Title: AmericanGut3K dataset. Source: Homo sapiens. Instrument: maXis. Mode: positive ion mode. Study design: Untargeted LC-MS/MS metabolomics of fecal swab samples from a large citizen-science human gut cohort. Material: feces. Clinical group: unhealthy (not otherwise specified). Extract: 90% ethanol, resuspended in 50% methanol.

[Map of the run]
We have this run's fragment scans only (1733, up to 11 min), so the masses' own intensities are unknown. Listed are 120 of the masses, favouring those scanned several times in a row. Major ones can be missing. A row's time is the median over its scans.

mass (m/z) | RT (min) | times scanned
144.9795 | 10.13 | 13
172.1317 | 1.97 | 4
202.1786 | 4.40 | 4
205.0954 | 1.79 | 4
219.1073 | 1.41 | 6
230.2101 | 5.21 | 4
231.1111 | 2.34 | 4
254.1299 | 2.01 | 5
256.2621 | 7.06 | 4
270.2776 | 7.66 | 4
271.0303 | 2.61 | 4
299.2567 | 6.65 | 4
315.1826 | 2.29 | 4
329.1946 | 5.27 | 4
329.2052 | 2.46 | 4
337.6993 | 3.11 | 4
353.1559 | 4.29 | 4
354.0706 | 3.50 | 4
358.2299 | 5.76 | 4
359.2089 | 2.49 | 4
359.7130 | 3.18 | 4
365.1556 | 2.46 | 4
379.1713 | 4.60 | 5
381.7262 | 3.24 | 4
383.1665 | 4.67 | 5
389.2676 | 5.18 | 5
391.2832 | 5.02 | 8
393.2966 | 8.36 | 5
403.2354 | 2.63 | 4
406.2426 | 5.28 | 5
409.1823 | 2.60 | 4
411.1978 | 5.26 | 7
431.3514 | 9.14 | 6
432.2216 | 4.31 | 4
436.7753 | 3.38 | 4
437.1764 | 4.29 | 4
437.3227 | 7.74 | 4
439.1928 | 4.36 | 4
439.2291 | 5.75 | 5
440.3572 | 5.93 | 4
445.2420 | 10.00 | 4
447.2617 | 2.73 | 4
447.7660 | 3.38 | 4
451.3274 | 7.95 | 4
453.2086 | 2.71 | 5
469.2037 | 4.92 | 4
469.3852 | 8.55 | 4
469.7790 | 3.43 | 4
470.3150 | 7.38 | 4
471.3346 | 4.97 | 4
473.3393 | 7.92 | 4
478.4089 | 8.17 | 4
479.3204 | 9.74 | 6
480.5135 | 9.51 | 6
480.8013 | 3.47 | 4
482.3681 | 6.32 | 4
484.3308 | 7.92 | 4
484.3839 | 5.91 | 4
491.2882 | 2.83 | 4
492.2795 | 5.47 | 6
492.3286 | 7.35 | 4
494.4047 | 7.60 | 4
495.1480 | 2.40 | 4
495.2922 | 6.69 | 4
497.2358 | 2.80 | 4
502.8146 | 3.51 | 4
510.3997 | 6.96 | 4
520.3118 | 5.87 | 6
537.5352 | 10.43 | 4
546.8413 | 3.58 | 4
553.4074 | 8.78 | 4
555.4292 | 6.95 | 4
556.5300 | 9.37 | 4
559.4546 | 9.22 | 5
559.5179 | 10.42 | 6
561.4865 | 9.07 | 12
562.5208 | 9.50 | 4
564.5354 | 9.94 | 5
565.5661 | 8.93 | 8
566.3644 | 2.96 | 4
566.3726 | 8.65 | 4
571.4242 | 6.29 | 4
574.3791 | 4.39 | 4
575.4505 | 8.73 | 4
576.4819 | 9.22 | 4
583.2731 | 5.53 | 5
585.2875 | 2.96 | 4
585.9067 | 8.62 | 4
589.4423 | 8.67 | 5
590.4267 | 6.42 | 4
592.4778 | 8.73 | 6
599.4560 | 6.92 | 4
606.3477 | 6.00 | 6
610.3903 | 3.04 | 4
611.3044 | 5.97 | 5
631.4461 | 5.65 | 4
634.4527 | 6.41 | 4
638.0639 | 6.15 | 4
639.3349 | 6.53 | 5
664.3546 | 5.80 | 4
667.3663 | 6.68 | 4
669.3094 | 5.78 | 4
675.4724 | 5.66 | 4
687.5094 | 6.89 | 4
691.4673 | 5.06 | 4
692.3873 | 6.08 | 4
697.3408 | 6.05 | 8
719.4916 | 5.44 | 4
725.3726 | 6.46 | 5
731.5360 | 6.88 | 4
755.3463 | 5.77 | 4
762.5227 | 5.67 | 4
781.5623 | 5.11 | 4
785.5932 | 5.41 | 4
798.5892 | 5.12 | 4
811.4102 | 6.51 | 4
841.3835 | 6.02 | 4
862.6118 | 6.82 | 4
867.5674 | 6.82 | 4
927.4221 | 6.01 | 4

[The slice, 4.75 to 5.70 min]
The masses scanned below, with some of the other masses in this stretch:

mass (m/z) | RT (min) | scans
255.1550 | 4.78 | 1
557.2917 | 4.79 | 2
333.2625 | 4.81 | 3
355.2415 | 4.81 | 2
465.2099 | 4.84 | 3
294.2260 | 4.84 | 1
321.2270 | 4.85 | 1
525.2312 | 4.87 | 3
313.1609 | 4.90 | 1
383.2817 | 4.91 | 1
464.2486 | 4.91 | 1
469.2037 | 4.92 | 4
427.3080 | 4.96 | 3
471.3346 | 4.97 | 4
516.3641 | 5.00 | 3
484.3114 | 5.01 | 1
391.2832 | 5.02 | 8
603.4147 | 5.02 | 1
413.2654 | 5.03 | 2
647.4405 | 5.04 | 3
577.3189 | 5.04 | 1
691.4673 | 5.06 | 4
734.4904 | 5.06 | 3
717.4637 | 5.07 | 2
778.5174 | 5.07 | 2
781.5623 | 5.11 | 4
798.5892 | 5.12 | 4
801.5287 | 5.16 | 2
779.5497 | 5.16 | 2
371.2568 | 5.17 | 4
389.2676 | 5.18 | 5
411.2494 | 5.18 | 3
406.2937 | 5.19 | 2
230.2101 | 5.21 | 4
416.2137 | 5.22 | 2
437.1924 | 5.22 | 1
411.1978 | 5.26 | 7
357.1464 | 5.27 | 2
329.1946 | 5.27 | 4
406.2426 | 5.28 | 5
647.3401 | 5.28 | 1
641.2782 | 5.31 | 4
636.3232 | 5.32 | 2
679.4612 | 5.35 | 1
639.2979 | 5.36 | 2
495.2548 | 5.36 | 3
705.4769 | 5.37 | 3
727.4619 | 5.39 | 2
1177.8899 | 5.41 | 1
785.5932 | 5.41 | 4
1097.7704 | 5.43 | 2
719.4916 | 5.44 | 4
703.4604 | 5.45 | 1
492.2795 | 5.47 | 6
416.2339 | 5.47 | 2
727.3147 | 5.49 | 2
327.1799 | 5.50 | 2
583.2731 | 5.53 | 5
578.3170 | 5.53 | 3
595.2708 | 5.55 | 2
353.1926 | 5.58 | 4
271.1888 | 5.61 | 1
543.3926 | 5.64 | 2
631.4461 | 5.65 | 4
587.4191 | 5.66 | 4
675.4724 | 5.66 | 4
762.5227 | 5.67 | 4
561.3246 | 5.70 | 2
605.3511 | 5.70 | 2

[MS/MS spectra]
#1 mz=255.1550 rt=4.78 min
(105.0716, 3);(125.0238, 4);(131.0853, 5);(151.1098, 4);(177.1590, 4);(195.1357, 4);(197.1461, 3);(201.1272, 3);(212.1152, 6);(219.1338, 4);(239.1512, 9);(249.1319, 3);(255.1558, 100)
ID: Ion formula probably C12H24NaO4+. This scan alone may not settle the call.

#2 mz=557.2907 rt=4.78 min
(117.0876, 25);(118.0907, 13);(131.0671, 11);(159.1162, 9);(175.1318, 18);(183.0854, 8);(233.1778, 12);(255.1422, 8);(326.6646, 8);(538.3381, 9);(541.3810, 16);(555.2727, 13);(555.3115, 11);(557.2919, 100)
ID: Small ions: 159.1162 C12H15+.

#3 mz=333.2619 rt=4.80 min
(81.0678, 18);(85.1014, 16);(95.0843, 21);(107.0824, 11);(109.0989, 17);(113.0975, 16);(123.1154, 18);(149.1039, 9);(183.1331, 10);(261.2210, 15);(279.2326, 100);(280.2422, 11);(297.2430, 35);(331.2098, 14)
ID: C18H37O5+; most likely C18H36O5 as [M+H]+. No structure assigned. This scan alone may not settle the call. Confidence 0.89.
Assigned peaks: 85.1014 C6H13+ | 95.0843 C7H11+ | 261.2210 C18H29O+ | 279.2326 C18H31O2+ (3 H2O lost) | 297.2430 C18H33O3+ (2 H2O lost)

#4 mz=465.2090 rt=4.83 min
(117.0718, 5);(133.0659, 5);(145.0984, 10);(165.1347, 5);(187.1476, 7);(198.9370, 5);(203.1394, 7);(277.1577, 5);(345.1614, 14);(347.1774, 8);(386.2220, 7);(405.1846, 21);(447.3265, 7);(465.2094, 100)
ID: Ion formula probably C22H34NaO9+.

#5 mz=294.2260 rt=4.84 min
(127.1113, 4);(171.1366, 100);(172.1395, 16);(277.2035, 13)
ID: Ion formula C14H32NO5+; adduct and structure open. Much of the strong signal is not assigned to this ion.

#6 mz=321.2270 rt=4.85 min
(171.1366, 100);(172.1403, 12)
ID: Likely 2-[2-[2-(2-hydroxyethoxy)ethoxy]ethoxy]ethyl octanoate, CCCCCCCC(=O)OCCOCCOCCOCCO (C16H32O6, [M+H]+). Confidence 0.74. Class: Fatty Acyls. This scan alone may not settle the call.
Chance of each structure for C16H32O6 [M+H]+: 2-[2-[2-(2-hydroxyethoxy)ethoxy]ethoxy]ethyl octanoate, CCCCCCCC(=O)OCCOCCOCCOCCO: 0.74 | other: 0.26
Assigned peaks: 171.1366 C10H19O2+

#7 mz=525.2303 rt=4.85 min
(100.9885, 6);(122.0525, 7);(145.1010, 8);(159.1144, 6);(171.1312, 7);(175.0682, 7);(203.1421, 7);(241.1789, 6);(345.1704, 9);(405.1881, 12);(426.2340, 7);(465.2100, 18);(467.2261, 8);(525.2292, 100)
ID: Ion formula probably C24H38NaO11+. This scan alone may not settle the call.

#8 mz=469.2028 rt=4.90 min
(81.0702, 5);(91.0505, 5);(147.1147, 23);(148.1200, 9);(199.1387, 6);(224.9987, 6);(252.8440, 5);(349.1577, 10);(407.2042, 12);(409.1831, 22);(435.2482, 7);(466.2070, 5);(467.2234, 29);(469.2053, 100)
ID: Ion formula probably C21H34NaO10+. This scan alone may not settle the call.

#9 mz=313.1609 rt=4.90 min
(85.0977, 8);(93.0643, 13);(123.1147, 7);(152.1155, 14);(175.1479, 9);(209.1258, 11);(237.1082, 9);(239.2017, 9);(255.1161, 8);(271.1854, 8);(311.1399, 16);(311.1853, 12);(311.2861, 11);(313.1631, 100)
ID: Ion formula probably C14H26NaO6+. This scan alone may not settle the call.

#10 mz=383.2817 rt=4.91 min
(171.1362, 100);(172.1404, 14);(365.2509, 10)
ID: Tentative formulas, best first: C23H35N4O+, score 0.34; C20H39N4OS+, score 0.10.

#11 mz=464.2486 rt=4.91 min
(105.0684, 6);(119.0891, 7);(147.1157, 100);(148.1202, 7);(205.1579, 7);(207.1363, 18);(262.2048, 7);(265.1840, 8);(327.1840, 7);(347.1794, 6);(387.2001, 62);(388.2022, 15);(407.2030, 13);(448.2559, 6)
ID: Ion formula probably C21H38NO10+. This scan alone may not settle the call. Confidence 0.81.
Assigned peaks: 147.1157 C11H15+ | 205.1579 C14H21O+ | 207.1363 C13H19O2+ | 387.2001 C19H31O8+ (C2H7NO2 lost)

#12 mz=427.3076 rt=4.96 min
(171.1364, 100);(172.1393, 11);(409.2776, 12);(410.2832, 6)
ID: Tentative formulas, best first: C25H39N4O2+, score 0.30.

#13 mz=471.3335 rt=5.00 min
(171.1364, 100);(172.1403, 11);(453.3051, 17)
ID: Tentative formulas, best first: C27H43N4O3+, score 0.23.

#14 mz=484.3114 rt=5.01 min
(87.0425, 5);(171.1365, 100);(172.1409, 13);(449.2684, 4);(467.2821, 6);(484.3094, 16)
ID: Ion formula probably C22H46NO10+. Another ion of the same compound would help confirm this. Confidence 0.68.
Assigned peaks: 171.1365 C10H19O2+ | 467.2821 C22H43O10+ (NH3 lost) | 484.3094 precursor

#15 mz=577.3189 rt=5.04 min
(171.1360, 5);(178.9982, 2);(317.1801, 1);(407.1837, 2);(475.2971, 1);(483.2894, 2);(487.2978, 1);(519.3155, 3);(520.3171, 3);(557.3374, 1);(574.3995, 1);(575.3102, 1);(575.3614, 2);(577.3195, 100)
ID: Ion formula probably C26H50NaO12+. Another ion of the same compound would help confirm this.

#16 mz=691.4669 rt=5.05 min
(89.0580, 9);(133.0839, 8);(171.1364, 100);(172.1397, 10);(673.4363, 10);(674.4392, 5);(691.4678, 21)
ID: Ion formula probably C32H68NO14+. The selected precursor is its M+1 isotope peak.

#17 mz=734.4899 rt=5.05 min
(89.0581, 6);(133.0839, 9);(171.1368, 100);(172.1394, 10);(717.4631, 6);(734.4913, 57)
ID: Likely CCCCCCCC(=O)OCCOCCOCCOCCOCCOCCOCCOCCOCCOCCOCCOCCOCCO (C34H68O15, [M+NH4]+). Confidence 0.74. Class: Fatty Acyls.
Chance of each structure for C34H68O15 [M+NH4]+: CCCCCCCC(=O)OCCOCCOCCOCCOCCOCCOCCOCCOCCOCCOCCOCCOCCO: 0.74 | CCCCC(CC)C(=O)OCCOCCOCCOCCOCCOCCOCCOCCOCCOCCOCCOCCOCCO: 0.04 | other: 0.22
Assigned peaks: 171.1368 C10H19O2+ | 717.4631 C34H69O15+ (NH3 lost) | 734.4913 precursor

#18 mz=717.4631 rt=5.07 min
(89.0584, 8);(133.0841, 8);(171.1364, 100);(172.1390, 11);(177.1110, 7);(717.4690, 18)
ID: Appears at about the same time as scan 17, and together they fit one molecule, C34H68O15, as [M+NH4]+ there and [M+H]+ here. The ion is then C34H69O15+.

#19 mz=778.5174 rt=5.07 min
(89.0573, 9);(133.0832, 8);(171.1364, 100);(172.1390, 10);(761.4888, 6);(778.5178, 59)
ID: Ion formula C36H76NO16+; adduct and structure open. Another ion of the same compound would help confirm this.

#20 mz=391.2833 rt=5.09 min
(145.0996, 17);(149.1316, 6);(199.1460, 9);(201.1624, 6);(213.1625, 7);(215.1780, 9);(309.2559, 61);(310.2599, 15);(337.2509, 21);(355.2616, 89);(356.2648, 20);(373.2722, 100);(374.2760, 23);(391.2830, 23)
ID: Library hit: 12-Ketolithocholic acid; C24H38O4; [M+H]+; CC(CCC(=O)O)C1CCC2C3CCC4CC(O)CCC4(C)C3CC(=O)C12C. Class: Lipids and lipid-like molecules / Steroids and steroid derivatives.
Assigned peaks: 149.1316 C11H17+ | 201.1624 C15H21+ | 213.1625 C16H21+ | 215.1780 C16H23+ | 309.2559 C23H33+ | 337.2509 C24H33O+ (3 H2O lost) | 355.2616 C24H35O2+ (2 H2O lost) | 373.2722 C24H37O3+ (H2O lost) | 391.2830 precursor

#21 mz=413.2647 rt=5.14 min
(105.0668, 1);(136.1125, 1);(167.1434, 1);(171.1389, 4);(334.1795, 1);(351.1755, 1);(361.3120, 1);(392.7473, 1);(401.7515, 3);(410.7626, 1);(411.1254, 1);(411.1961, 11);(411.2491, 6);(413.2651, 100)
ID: Elutes with scan 20, and together they fit one molecule, C24H38O4, as [M+H]+ there and [M+Na]+ here. That would make the ion C24H38NaO4+.

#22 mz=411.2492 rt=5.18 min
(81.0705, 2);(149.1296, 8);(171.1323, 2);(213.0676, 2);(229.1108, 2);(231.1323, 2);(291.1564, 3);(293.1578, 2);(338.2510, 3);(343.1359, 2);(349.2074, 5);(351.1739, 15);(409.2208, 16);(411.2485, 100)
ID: Ion formula probably C24H36NaO4+. This scan alone may not settle the call.

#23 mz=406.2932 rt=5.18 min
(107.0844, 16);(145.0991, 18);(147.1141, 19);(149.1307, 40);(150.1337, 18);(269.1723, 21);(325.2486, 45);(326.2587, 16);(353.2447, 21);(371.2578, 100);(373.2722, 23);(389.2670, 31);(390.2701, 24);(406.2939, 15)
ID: C24H40NO4+; most likely C24H36O4 as [M+NH4]+. No structure assigned.

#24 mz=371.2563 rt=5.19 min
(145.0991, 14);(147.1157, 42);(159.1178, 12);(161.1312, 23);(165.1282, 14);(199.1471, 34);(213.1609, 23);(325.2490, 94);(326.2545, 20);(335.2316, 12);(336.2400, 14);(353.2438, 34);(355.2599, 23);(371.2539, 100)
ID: Comes out with scan 23, and the two masses fit one molecule, C24H36O4, as [M+NH4]+ there and [M+H-H2O]+ here. Going by this scan only: Tentative formulas, best first: C22H36NaO3+, score 0.20. Neutral losses: H2O to 353.2438, CH2O2 to 325.2490. Small ions: 147.1157 C11H15+.

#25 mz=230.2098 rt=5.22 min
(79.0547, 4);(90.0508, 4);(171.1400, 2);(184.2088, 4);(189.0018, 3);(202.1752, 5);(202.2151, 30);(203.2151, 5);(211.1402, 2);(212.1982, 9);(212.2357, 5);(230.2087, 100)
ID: Neutral losses: H2O to 212.1982, CO to 202.2151.

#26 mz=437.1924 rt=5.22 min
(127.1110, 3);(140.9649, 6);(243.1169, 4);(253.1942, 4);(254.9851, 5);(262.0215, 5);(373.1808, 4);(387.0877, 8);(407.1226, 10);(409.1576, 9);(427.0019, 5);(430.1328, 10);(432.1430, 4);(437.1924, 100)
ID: Ion formula probably C24H30NaO6+. This scan alone may not settle the call.

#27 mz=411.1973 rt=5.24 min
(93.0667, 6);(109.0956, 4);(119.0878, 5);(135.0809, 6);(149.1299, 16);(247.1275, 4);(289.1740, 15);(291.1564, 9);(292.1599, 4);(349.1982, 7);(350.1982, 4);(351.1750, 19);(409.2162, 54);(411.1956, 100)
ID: Ion formula probably C19H32NaO8+. This scan alone may not settle the call.

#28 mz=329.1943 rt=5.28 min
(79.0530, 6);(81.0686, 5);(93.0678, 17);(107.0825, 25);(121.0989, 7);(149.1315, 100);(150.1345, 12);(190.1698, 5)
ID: Ion formula probably C17H29O6+. This scan alone may not settle the call. Confidence 0.87.
Assigned peaks: 79.0530 C6H7+ | 149.1315 C11H17+

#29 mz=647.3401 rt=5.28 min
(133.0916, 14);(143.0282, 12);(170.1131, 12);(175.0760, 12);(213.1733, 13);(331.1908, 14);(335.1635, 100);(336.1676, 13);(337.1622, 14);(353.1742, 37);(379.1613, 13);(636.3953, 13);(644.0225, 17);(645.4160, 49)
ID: Ion formula probably C35H51O11+. This scan alone may not settle the call.

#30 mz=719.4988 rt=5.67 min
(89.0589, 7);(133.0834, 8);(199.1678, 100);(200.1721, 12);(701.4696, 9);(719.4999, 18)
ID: C34H72NO14+; most likely C34H68O14 as [M+NH4]+. No structure assigned. The selected precursor is its M+1 isotope peak. Confidence 0.80.

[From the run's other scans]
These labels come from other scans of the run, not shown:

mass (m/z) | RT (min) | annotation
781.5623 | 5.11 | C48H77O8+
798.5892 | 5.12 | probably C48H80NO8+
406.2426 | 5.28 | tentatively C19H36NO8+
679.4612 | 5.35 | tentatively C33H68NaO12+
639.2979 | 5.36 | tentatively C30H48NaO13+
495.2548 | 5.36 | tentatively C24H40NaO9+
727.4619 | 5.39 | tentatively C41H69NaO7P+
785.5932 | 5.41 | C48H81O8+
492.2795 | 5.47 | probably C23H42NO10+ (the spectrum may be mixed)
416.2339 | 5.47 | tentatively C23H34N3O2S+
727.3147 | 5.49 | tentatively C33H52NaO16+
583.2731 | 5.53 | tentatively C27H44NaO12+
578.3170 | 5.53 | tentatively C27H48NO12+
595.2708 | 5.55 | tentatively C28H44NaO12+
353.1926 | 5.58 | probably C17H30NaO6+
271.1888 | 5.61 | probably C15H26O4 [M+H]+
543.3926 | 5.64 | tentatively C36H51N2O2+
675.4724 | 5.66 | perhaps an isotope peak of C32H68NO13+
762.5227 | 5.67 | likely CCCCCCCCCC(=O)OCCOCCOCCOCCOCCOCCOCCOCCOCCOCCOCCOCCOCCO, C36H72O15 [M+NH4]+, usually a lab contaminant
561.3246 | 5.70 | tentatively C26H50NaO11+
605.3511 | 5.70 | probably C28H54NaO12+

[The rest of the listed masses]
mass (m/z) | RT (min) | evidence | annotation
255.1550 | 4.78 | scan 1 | tentatively C12H24NaO4+
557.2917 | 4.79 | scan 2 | unlabelled
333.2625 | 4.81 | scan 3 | probably C18H36O5 [M+H]+
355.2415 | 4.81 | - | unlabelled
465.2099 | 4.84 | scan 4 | tentatively C22H34NaO9+
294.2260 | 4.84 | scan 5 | probably C14H32NO5+ (the spectrum may be mixed)
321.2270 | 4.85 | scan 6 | likely 2-[2-[2-(2-hydroxyethoxy)ethoxy]ethoxy]ethyl octanoate, C16H32O6 [M+H]+, usually a lab contaminant
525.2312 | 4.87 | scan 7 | tentatively C24H38NaO11+
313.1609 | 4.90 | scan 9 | tentatively C14H26NaO6+
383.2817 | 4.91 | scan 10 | unlabelled
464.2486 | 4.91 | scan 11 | tentatively C21H38NO10+
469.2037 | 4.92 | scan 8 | tentatively C21H34NaO10+
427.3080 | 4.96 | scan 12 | unlabelled
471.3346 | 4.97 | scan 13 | unlabelled
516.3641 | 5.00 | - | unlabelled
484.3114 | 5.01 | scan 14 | tentatively C22H46NO10+
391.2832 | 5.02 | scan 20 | putatively 12-Ketolithocholic acid, C24H38O4 [M+H]+
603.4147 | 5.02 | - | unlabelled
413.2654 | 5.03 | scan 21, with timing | probably [M+Na]+ of the molecule that gives 391.2832 (putatively 12-Ketolithocholic acid)
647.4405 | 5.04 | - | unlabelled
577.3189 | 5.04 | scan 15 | tentatively C26H50NaO12+
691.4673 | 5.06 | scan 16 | perhaps an isotope peak of C32H68NO14+
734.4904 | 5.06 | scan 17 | likely CCCCCCCC(=O)OCCOCCOCCOCCOCCOCCOCCOCCOCCOCCOCCOCCOCCO, C34H68O15 [M+NH4]+, usually a lab contaminant
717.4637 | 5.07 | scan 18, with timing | probably [M+H]+ of the molecule that gives 734.4904 (C34H68O15), usually a lab contaminant
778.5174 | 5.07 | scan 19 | probably C36H76NO16+
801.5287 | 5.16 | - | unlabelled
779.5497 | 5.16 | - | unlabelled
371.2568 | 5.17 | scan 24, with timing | probably [M+H-H2O]+ of the molecule that gives 406.2937 (C24H36O4)
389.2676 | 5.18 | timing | probably [M+H]+ of the molecule that gives 406.2937 (C24H36O4)
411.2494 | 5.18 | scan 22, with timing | probably [M+Na]+ of the molecule that gives 406.2937 (C24H36O4)
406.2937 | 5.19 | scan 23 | probably C24H36O4 [M+NH4]+
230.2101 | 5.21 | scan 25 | unlabelled
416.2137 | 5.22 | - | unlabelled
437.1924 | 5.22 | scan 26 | tentatively C24H30NaO6+
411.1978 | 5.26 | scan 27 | tentatively C19H32NaO8+
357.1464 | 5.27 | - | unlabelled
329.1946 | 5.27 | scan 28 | tentatively C17H29O6+
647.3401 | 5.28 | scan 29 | tentatively C35H51O11+
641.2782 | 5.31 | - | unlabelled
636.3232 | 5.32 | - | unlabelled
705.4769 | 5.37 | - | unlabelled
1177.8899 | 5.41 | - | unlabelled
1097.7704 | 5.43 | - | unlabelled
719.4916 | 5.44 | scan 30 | perhaps an isotope peak of C34H72NO14+
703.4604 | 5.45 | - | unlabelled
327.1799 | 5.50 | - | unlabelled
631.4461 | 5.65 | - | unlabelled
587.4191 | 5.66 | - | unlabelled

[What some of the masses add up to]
- At 5.02 min, 2 masses probably come from one molecule, putatively 12-Ketolithocholic acid (C24H38O4): 391.2832 [M+H]+ and 413.2654 [M+Na]+.
- At 5.06 min, 2 masses probably come from one molecule, likely CCCCCCCC(=O)OCCOCCOCCOCCOCCOCCOCCOCCOCCOCCOCCOCCOCCO (C34H68O15), usually a lab contaminant: 734.4904 [M+NH4]+ and 717.4637 [M+H]+.
- At 5.19 min, 4 masses probably come from one molecule, C24H36O4: 406.2937 [M+NH4]+, 389.2676 [M+H]+, 411.2494 [M+Na]+ and 371.2568 [M+H-H2O]+.